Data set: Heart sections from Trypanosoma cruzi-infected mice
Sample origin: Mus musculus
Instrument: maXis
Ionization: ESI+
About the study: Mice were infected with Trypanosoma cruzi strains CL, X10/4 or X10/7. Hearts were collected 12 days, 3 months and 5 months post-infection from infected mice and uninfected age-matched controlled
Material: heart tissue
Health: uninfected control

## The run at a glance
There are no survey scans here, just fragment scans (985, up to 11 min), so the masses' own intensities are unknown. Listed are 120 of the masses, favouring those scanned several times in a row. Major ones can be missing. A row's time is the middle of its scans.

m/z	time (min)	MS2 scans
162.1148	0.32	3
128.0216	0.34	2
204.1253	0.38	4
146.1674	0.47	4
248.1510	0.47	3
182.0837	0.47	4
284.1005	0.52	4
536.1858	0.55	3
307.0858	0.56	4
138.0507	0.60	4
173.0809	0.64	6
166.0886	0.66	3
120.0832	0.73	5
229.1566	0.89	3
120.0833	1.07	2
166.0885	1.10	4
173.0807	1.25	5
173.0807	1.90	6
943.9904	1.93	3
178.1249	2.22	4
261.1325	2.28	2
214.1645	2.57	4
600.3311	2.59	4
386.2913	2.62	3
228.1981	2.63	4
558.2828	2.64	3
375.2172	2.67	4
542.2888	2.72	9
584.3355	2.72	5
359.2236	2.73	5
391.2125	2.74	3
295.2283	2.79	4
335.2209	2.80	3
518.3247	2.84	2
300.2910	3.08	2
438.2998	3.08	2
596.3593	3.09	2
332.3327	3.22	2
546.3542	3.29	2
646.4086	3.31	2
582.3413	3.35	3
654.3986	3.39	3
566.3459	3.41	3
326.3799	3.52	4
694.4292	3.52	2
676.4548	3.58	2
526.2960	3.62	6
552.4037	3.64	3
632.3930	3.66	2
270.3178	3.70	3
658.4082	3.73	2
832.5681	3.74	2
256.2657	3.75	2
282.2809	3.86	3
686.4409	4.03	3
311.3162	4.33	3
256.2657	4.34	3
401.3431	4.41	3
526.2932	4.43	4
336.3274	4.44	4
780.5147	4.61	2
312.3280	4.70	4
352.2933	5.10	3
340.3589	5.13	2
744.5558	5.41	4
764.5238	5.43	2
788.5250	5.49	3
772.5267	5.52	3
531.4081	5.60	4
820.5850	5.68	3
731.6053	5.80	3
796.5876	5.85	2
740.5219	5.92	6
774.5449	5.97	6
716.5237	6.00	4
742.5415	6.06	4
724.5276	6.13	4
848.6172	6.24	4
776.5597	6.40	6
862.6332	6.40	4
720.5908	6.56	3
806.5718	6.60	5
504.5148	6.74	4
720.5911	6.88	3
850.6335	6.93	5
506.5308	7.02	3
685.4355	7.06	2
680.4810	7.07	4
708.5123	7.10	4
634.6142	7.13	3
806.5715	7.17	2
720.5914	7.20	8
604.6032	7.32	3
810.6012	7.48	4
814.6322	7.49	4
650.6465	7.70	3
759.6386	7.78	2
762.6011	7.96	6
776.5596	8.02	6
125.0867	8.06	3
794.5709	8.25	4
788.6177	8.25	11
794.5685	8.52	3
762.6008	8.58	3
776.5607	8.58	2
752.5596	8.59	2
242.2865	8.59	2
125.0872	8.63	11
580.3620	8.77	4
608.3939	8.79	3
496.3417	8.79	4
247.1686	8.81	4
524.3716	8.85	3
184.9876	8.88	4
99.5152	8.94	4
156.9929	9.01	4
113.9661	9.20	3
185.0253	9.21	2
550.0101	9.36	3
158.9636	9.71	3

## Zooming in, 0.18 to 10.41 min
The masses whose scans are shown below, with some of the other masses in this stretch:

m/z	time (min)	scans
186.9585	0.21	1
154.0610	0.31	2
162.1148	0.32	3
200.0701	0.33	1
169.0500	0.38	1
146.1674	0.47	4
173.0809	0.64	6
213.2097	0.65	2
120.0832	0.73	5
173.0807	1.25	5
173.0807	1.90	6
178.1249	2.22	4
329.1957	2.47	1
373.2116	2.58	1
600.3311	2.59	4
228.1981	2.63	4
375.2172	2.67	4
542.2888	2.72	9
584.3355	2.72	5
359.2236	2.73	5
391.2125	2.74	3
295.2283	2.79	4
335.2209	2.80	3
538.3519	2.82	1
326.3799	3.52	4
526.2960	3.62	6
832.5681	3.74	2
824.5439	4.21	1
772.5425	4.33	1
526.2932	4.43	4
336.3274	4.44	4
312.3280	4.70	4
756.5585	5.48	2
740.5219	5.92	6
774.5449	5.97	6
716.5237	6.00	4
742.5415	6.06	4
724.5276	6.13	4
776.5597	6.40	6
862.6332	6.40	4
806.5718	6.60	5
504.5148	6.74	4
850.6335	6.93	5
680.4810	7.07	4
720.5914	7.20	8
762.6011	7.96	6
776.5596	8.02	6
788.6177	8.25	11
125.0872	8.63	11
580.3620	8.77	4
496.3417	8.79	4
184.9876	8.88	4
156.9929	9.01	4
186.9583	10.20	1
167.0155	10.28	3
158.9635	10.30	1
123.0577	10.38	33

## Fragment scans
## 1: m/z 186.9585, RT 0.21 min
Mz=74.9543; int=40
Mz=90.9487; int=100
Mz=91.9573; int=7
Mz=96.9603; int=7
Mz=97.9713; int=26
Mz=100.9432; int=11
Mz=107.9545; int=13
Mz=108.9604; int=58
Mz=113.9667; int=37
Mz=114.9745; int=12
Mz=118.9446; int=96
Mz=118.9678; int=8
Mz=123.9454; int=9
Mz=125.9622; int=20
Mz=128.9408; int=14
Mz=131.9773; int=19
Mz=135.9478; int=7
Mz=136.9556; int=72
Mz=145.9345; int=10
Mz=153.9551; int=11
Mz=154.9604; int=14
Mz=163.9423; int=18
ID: Reads as inorganic or metal-containing ion. Confidence 0.80.

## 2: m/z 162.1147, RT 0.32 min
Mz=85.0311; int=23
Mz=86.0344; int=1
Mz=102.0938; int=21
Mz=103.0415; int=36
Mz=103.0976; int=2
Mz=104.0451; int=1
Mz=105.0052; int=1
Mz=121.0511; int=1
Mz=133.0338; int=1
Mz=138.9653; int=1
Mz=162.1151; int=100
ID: Losses from the precursor: C3H9N to 103.0415, C2H4O2 to 102.0938.

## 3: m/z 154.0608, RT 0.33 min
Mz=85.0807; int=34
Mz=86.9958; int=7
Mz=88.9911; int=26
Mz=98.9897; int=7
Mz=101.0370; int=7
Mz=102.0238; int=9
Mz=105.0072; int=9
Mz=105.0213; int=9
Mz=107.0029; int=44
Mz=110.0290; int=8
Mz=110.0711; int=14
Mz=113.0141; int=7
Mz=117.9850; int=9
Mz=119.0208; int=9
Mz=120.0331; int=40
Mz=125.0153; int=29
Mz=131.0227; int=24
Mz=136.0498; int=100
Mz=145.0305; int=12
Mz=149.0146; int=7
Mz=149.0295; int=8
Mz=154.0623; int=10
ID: Ion formula C6H8N3O2+; adduct and structure open. This scan alone may not settle the call. Much of the strong signal is not assigned to this ion.

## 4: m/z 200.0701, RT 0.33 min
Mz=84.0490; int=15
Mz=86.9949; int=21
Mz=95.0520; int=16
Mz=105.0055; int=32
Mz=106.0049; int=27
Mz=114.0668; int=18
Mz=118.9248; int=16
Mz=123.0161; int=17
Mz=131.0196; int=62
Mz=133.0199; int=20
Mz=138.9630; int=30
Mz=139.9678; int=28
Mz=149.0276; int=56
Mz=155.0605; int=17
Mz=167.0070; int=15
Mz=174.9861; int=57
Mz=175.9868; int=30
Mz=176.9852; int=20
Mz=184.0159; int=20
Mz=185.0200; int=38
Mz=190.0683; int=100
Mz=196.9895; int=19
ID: Unassigned.

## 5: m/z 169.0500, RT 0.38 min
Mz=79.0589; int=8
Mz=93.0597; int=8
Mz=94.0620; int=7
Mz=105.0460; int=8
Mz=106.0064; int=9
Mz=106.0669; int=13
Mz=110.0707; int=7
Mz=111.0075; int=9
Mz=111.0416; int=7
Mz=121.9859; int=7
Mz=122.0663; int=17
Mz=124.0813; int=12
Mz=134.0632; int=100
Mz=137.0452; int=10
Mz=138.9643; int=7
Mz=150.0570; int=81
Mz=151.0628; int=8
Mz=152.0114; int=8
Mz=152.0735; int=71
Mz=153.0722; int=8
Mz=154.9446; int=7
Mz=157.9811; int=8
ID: Fragments with one fitting formula: 111.0075 C5H3O3+.

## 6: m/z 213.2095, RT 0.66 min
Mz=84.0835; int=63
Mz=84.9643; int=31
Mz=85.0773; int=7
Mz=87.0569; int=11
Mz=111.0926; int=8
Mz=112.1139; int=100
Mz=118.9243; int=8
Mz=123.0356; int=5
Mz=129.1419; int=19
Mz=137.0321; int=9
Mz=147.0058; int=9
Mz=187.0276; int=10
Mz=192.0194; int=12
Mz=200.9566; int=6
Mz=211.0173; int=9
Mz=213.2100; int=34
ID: Tentative composition C11H25N4+. This spectrum alone may not be enough to confirm it. Much of the strong signal is not assigned to this ion.

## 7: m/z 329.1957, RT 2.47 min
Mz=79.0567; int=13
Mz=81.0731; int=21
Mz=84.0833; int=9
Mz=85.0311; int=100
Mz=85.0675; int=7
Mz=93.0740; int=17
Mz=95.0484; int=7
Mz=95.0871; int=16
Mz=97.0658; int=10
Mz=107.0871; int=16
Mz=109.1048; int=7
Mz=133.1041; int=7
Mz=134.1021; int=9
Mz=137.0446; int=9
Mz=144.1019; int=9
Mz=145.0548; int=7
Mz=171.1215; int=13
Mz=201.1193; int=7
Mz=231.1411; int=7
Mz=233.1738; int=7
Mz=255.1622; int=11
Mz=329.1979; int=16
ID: Tentative composition C17H29O6+. This spectrum alone may not be enough to confirm it. Much of the strong signal is not assigned to this ion.

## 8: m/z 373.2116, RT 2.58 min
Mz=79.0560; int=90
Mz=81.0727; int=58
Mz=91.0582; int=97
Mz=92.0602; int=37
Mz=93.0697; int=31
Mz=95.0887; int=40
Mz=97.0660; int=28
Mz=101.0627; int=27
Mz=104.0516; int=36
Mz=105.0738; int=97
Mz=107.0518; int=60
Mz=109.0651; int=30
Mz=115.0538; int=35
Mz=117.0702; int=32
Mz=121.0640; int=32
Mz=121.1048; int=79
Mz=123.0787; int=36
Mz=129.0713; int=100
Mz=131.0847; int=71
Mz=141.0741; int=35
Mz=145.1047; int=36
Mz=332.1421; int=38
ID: Tentative composition C21H29N2O4+. Much of the strong signal is not assigned to this ion.

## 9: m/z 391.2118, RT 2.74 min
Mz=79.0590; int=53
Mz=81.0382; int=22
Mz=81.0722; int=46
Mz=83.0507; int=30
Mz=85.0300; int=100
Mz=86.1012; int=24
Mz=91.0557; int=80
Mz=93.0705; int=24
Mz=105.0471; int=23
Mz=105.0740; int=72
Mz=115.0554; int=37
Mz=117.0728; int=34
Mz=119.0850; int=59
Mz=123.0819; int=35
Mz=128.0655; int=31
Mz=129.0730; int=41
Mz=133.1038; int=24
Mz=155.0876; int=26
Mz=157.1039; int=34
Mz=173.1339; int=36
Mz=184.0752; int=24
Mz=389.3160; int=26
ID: Tentative composition C22H31O6+. This scan alone may not settle the call. Much of the strong signal is not assigned to this ion.

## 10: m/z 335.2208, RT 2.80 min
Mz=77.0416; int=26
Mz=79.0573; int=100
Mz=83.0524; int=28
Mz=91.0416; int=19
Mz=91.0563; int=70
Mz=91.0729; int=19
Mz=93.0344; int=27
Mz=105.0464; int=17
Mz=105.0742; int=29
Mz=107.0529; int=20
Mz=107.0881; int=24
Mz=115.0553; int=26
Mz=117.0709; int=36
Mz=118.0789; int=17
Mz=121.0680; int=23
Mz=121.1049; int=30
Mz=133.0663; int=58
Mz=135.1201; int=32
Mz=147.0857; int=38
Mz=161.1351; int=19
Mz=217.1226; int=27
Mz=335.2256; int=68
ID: Fragments with one fitting formula: 117.0709 C9H9+, 115.0553 C9H7+, 93.0344 C6H5O+.

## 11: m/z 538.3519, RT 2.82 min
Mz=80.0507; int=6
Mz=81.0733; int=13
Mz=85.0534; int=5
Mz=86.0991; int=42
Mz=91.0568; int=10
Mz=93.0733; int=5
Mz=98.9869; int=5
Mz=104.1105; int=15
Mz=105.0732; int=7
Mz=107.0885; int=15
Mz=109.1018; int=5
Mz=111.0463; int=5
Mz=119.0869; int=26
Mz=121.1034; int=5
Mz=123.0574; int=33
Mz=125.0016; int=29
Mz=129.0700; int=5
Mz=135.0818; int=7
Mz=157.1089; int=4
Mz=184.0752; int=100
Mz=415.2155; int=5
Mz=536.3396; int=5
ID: Ion C26H53NO8P+, likely [M+H]+ of C26H52NO8P; structure open. Confidence 0.89. Likely class: Glycerophospholipids.
Fragment ions: m/z 80.0507 C5H6N+; m/z 109.1018 C8H13+; m/z 129.0700 C10H9+

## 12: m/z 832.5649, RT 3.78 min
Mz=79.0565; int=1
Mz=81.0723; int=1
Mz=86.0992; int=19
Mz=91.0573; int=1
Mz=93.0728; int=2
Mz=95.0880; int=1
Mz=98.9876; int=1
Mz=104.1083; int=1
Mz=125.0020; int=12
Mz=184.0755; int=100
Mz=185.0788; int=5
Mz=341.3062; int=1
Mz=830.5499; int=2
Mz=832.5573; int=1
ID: Tentative composition C44H83NO11P+. Confidence 0.72. Likely class: Glycerophospholipids.

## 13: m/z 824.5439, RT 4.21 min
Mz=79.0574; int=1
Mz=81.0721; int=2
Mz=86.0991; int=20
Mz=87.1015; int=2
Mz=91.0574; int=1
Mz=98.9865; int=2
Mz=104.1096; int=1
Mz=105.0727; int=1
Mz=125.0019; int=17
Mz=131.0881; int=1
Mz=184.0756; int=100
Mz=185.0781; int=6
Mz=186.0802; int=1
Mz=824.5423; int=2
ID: Tentative composition C45H79NO10P+.

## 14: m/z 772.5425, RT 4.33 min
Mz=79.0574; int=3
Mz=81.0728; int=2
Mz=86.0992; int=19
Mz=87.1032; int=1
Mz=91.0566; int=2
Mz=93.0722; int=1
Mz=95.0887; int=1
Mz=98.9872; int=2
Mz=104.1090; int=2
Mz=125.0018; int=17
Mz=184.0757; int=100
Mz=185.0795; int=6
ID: Probably PC 34:3;O, C42H78NO9P, as [M+H]+. Confidence 0.87.

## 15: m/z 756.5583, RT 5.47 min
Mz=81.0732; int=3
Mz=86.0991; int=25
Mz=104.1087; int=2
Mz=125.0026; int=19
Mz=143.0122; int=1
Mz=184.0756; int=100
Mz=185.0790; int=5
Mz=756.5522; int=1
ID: Probably PC 34:3, C42H78NO8P, as [M+H]+. This scan alone may not settle the call. Confidence 0.84.

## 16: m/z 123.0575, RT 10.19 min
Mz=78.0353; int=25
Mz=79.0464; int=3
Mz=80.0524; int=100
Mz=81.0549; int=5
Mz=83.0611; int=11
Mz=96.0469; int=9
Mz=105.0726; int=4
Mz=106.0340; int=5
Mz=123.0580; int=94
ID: Losses from the precursor: HNCO to 80.0524, CH3NO to 78.0353. Fragments with one fitting formula: 83.0611 C4H7N2+.

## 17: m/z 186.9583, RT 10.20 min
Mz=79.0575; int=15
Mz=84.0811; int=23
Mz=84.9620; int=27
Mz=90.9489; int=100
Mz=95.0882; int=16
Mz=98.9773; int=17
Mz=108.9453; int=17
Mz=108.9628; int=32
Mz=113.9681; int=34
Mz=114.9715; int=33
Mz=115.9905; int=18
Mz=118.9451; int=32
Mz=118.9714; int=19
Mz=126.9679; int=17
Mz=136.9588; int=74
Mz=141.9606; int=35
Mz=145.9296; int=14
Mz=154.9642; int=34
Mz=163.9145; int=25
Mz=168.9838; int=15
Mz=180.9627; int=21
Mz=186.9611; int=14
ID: Reads as inorganic or metal-containing ion. This scan alone may not settle the call. Confidence 0.78.

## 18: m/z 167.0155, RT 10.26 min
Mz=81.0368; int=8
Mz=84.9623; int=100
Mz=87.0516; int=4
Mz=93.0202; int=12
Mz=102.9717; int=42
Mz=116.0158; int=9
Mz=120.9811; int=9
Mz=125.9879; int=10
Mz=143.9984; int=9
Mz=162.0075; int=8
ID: Likely manganese adduct ion: MnC6H10NO+. Confidence 0.63.

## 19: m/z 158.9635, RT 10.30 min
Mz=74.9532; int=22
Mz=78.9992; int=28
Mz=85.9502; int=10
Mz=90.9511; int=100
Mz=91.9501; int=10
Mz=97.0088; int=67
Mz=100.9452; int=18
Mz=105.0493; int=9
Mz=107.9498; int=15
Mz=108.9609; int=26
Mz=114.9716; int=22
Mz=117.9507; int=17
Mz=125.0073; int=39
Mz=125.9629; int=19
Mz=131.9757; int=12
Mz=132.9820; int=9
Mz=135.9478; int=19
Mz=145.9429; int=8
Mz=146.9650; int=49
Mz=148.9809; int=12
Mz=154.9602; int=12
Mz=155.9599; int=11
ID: Reads as salt cluster ion. This scan alone may not settle the call. Confidence 0.78.

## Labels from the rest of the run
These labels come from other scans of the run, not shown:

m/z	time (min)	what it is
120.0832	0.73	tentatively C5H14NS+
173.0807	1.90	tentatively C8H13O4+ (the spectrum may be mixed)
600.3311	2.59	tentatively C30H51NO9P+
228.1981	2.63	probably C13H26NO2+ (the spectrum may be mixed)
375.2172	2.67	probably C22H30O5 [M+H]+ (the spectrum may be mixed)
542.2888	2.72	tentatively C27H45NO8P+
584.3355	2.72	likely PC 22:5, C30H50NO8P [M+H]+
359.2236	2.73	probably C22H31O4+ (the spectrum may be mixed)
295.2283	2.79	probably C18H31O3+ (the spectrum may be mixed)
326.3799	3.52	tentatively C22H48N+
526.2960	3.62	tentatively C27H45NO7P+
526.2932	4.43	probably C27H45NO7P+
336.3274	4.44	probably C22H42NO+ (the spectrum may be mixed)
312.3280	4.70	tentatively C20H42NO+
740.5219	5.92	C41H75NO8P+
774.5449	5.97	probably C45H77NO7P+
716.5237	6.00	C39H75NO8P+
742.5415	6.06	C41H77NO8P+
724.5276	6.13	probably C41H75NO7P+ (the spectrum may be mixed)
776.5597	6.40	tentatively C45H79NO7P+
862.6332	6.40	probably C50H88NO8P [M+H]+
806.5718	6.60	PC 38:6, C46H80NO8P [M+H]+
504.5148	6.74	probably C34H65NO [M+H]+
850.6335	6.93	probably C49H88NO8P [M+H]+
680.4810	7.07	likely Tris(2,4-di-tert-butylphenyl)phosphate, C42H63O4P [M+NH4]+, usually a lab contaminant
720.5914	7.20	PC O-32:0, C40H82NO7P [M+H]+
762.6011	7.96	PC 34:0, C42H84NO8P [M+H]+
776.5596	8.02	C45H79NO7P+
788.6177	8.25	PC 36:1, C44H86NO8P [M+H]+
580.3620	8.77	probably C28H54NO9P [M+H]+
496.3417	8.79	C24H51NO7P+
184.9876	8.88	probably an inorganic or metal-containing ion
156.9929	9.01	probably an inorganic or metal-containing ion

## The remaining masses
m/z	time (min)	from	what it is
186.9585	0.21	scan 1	probably an inorganic or metal-containing ion
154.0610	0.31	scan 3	probably C6H8N3O2+ (the spectrum may be mixed)
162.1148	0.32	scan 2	unknown
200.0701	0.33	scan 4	unknown
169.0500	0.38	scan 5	unknown
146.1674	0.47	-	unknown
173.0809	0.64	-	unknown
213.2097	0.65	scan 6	tentatively C11H25N4+ (the spectrum may be mixed)
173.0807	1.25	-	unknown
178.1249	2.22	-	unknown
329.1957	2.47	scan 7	tentatively C17H29O6+ (the spectrum may be mixed)
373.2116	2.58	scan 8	tentatively C21H29N2O4+ (the spectrum may be mixed)
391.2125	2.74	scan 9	tentatively C22H31O6+ (the spectrum may be mixed)
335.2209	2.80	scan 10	unknown
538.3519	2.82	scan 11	probably C26H52NO8P [M+H]+
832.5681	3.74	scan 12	tentatively C44H83NO11P+
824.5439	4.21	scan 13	tentatively C45H79NO10P+
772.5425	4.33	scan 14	likely PC 34:3;O, C42H78NO9P [M+H]+
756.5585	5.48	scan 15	likely PC 34:3, C42H78NO8P [M+H]+
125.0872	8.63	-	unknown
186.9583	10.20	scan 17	probably an inorganic or metal-containing ion
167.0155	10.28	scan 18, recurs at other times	probably a manganese adduct ion (perhaps background, or a peak's tail)
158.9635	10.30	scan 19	probably a salt cluster ion
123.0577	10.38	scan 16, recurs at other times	unknown (perhaps background, or a peak's tail)